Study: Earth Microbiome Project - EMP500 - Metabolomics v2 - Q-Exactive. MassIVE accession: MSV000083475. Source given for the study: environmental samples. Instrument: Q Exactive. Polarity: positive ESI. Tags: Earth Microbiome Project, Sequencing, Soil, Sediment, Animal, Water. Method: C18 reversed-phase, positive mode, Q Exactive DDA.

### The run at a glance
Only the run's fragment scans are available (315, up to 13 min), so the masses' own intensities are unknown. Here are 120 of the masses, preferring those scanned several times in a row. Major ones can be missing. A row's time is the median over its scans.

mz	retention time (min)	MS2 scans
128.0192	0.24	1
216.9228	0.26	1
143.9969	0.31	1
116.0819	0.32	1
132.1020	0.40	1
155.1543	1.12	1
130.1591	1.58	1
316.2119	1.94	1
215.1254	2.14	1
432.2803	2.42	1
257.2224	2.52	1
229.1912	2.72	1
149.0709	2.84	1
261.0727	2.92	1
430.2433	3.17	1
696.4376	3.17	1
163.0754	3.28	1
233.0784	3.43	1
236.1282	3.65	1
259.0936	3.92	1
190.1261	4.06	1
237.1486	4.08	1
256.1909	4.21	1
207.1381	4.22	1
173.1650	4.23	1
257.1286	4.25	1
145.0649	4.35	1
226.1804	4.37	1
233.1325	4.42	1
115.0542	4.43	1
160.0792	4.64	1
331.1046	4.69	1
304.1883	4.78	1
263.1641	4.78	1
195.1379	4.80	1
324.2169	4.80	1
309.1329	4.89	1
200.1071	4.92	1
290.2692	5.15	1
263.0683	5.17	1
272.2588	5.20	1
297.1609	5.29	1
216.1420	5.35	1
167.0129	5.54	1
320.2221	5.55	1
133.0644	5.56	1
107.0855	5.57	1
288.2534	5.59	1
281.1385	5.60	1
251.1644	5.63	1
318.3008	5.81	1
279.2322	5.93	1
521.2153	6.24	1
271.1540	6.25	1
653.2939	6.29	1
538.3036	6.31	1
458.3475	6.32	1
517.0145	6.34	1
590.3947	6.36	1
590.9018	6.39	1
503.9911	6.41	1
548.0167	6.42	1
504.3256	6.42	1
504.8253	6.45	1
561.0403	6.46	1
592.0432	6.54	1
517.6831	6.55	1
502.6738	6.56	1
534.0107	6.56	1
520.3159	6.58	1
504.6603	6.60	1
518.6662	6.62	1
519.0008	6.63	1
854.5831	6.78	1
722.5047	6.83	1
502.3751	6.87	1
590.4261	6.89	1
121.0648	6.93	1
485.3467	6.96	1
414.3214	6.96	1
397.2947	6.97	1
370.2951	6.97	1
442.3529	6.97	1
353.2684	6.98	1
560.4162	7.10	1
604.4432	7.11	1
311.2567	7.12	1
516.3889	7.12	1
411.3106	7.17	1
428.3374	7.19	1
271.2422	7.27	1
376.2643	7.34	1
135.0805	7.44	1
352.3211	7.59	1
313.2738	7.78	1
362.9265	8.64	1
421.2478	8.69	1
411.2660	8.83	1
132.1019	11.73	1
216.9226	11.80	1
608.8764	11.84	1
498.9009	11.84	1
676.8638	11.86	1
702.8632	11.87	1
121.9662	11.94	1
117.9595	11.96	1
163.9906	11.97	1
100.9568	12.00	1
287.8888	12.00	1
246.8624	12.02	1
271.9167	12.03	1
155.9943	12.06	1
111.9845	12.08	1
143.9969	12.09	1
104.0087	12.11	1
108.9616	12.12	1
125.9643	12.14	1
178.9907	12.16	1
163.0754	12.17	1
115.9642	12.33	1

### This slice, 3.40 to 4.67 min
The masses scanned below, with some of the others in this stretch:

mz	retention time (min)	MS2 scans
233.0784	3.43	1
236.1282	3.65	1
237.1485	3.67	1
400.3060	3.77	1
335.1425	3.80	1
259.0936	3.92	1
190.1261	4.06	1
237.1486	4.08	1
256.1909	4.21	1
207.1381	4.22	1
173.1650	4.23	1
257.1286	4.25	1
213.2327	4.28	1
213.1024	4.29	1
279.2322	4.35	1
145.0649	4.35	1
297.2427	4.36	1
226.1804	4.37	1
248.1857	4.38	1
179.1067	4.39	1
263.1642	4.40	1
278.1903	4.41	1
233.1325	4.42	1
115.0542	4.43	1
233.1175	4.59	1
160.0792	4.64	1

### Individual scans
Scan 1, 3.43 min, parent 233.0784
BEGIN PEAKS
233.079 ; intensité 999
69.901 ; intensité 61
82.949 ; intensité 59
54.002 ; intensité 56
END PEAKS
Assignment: Tentative composition C11H14NaO4+. This scan alone may not settle the call.

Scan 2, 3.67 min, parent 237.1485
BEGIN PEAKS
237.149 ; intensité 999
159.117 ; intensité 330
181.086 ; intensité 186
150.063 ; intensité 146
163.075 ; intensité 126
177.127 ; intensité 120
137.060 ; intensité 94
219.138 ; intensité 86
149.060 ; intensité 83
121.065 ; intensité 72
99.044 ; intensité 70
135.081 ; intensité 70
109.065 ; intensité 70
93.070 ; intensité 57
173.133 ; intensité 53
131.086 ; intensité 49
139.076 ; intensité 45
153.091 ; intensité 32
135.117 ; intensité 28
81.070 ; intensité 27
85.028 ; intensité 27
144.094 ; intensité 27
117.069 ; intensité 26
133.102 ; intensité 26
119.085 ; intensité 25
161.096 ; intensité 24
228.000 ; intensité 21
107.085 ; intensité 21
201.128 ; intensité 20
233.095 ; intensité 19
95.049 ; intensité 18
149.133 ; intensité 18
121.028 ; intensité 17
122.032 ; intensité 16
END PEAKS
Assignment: Likely formula C14H20O3 ([M+H]+, ion C14H21O3+).
Annotated peaks:
- 237.149 C14H21O3+ precursor
- 219.138 C14H19O2+
- 201.128 C14H17O+
- 181.086 C10H13O3+
- 177.127 C12H17O+
- 173.133 C13H17+
- 163.075 C10H11O2+
- 161.096 C11H13O+
- 159.117 C12H15+
- 153.091 C9H13O2+
- 149.133 C11H17+
- 149.060 C9H9O2+
- 139.076 C8H11O2+
- 137.060 C8H9O2+
- 135.117 C10H15+
- 135.081 C9H11O+
- 133.102 C10H13+
- 131.086 C10H11+
- 121.065 C8H9O+
- 121.028 C7H5O2+
- 119.085 C9H11+
- 117.069 C9H9+
- 109.065 C7H9O+
- 107.085 C8H11+
- 99.044 C5H7O2+
- 95.049 C6H7O+
- 93.070 C7H9+
- 85.028 C4H5O2+
- 81.070 C6H9+

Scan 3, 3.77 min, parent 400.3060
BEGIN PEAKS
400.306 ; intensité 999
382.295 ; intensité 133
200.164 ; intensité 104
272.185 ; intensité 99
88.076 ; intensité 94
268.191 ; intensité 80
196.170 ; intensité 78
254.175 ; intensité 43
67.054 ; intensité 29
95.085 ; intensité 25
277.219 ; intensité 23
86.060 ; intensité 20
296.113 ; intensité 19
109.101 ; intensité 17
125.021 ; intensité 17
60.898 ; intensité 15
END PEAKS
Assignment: Ion formula C22H42NO5+; adduct and structure open.
Annotated peaks:
- 400.306 C22H42NO5+ precursor
- 382.295 C22H40NO4+
- 272.185 C14H26NO4+
- 268.191 C15H26NO3+
- 254.175 C14H24NO3+
- 200.164 C11H22NO2+
- 196.170 C12H22NO+
- 109.101 C8H13+
- 95.085 C7H11+
- 88.076 C4H10NO+
- 86.060 C4H8NO+
- 67.054 C5H7+

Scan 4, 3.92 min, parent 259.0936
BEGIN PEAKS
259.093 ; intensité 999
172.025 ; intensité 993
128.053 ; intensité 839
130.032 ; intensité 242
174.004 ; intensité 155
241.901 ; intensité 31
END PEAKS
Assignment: Tentative composition C11H19N2OS2+.
Annotated peaks:
- 259.093 C11H19N2OS2+ precursor
- 174.004 C6H8NOS2+
- 172.025 C7H10NS2+
- 130.032 C5H8NOS+
- 128.053 C6H10NS+

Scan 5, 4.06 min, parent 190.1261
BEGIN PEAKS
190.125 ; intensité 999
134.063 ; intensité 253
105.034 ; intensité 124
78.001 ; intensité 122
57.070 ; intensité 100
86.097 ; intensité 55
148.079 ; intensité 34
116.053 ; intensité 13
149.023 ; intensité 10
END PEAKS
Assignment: Likely formula C9H19NOS ([M+H]+, ion C9H20NOS+).
Annotated peaks:
- 190.125 C9H20NOS+ precursor
- 148.079 C6H14NOS+
- 134.063 C5H12NOS+
- 116.053 C5H10NS+
- 86.097 C5H12N+
- 78.001 CH4NOS+
- 57.070 C4H9+

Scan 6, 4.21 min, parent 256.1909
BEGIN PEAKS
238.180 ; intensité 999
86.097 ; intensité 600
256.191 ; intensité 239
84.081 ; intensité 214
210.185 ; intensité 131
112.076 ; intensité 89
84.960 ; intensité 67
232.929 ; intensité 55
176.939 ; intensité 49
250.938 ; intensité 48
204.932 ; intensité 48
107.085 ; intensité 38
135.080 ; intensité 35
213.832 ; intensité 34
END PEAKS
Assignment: Likely formula C14H25NO3 ([M+H]+, ion C14H26NO3+).
Annotated peaks:
- 256.191 C14H26NO3+ precursor
- 238.180 C14H24NO2+
- 210.185 C13H24NO+
- 112.076 C6H10NO+
- 86.097 C5H12N+
- 84.081 C5H10N+
Ranked candidates for C14H25NO3 [M+H]+:
- O=C(O)CCCCCCCC(=O)N1CCCCC1 (in silico), p=0.20
- not listed, p=0.80

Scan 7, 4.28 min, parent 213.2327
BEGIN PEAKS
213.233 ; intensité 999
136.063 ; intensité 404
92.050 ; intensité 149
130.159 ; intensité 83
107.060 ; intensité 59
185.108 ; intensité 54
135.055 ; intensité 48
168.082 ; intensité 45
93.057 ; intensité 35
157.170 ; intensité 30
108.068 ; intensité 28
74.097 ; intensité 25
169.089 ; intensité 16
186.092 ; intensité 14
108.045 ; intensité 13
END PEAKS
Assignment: By mass alone: 157.170 C9H21N2+, 130.159 C8H20N+, 74.097 C4H12N+.

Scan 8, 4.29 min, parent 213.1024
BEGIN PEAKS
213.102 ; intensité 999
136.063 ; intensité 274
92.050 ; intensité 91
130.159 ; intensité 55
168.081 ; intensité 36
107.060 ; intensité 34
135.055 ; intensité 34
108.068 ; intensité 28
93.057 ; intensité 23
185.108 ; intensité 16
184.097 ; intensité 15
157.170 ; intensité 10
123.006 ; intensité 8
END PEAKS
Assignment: Likely N-(4-anilinophenyl)formamide, O=CNc1ccc(Nc2ccccc2)cc1 (C13H12N2O, [M+H]+). Likely class: Benzene and substituted derivatives.
Annotated peaks:
- 213.102 C13H13N2O+ precursor
- 185.108 C12H13N2+
- 168.081 C12H10N+
- 136.063 C7H8N2O+•
- 135.055 C7H7N2O+
- 108.068 C6H8N2+•
- 107.060 C6H7N2+
- 92.050 C6H6N+
Ranked candidates for C13H12N2O [M+H]+:
- N-(4-anilinophenyl)formamide, O=CNc1ccc(Nc2ccccc2)cc1, p=0.73
- not listed, p=0.27

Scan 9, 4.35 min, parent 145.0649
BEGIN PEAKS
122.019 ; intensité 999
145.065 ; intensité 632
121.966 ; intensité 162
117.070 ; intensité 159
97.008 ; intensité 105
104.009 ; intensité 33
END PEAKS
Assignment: Tentative composition C10H9O+. This ion alone may not settle the call. Some main peaks are unassigned, so the spectrum may be mixed.

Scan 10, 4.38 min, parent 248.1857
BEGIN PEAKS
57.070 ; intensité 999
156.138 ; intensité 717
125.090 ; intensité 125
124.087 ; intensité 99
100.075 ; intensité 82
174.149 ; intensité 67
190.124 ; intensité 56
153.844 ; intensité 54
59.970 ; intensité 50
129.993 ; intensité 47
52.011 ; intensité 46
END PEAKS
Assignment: Likely formula C12H25NO4 ([M+H]+, ion C12H26NO4+). Likely class: Glycerolipids.
Annotated peaks:
- 174.149 C9H20NO2+
- 156.138 C9H18NO+
- 100.075 C5H10NO+
- 57.070 C4H9+

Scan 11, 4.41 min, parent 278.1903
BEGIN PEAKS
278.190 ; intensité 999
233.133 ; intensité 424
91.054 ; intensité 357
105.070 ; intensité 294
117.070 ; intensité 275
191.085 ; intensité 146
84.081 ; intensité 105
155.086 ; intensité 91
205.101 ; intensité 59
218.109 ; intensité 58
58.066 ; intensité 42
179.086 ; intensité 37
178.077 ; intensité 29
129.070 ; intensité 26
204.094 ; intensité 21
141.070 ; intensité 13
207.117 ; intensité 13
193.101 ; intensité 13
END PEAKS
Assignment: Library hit: Amitriptyline; C20H23N; [M+H]+; CN(C)CCC=C1c2ccccc2CCc2ccccc21. Belongs to Dibenzocycloheptenes.
Annotated peaks:
- 278.190 C20H24N+ precursor
- 233.133 C18H17+
- 218.109 C17H14+•
- 207.117 C16H15+
- 205.101 C16H13+
- 193.101 C15H13+
- 191.085 C15H11+
- 179.086 C14H11+
- 155.086 C12H11+
- 141.070 C11H9+
- 129.070 C10H9+
- 117.070 C9H9+
- 105.070 C8H9+
- 91.054 C7H7+ benzyl/tropylium
- 84.081 C5H10N+
- 58.066 C3H8N+ dimethyliminium

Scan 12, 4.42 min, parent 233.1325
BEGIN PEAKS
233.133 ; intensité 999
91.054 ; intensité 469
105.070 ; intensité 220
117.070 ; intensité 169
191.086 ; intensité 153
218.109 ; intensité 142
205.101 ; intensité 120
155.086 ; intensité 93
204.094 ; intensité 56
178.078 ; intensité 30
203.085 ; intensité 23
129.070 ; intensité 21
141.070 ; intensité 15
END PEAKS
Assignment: Ion formula C18H17+; adduct and structure open.
Annotated peaks:
- 233.133 C18H17+ precursor
- 218.109 C17H14+•
- 205.101 C16H13+
- 204.094 C16H12+•
- 203.085 C16H11+
- 191.086 C15H11+
- 155.086 C12H11+
- 129.070 C10H9+
- 117.070 C9H9+
- 105.070 C8H9+
- 91.054 C7H7+

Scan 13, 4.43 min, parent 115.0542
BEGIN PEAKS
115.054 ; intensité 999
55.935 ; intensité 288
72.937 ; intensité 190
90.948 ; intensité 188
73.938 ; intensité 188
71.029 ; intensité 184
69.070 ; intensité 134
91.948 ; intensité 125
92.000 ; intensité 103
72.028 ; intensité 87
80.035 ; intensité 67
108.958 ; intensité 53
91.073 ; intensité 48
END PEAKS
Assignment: Reads as inorganic or metal-containing ion. This scan alone may not settle the call.

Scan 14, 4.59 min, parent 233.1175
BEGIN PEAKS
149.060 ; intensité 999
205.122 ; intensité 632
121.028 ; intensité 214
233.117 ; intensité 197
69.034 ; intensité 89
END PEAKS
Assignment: Ion formula C14H17O3+; adduct and structure open. Likely class: Organooxygen compounds.
Annotated peaks:
- 233.117 C14H17O3+ precursor
- 205.122 C13H17O2+
- 149.060 C9H9O2+
- 121.028 C7H5O2+
- 69.034 C4H5O+

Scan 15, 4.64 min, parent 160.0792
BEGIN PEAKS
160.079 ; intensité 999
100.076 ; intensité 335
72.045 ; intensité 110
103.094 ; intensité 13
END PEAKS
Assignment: Likely formula C7H13NOS ([M+H]+, ion C7H14NOS+).
Annotated peaks:
- 160.079 C7H14NOS+ precursor
- 100.076 C5H10NO+
- 72.045 C3H6NO+
Ranked candidates for C7H13NOS [M+H]+:
- S-ethenyl N,N-diethylcarbamothioate, C=CSC(=O)N(CC)CC, p=0.37
- not listed, p=0.63

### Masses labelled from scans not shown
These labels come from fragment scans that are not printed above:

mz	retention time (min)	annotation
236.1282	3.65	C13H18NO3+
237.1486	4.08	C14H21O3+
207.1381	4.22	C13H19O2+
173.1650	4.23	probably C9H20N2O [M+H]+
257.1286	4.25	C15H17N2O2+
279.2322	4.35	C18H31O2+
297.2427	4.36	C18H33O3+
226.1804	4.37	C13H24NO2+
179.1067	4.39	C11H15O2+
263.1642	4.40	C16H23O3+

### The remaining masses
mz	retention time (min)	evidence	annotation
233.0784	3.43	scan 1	tentatively C11H14NaO4+
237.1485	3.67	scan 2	probably C14H20O3 [M+H]+
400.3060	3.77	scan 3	C22H42NO5+
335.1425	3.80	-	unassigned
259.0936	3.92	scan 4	tentatively C11H19N2OS2+
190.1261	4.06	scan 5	probably C9H19NOS [M+H]+
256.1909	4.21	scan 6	probably C14H25NO3 [M+H]+
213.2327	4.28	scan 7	unassigned
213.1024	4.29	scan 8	likely N-(4-anilinophenyl)formamide, C13H12N2O [M+H]+, usually a lab contaminant
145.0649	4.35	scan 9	tentatively C10H9O+ (the spectrum may be mixed)
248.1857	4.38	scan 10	probably C12H25NO4 [M+H]+
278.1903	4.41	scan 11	putatively Amitriptyline, C20H23N [M+H]+
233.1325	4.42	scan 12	C18H17+
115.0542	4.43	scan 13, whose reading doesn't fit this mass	unassigned
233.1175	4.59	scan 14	C14H17O3+
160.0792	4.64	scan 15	probably C7H13NOS [M+H]+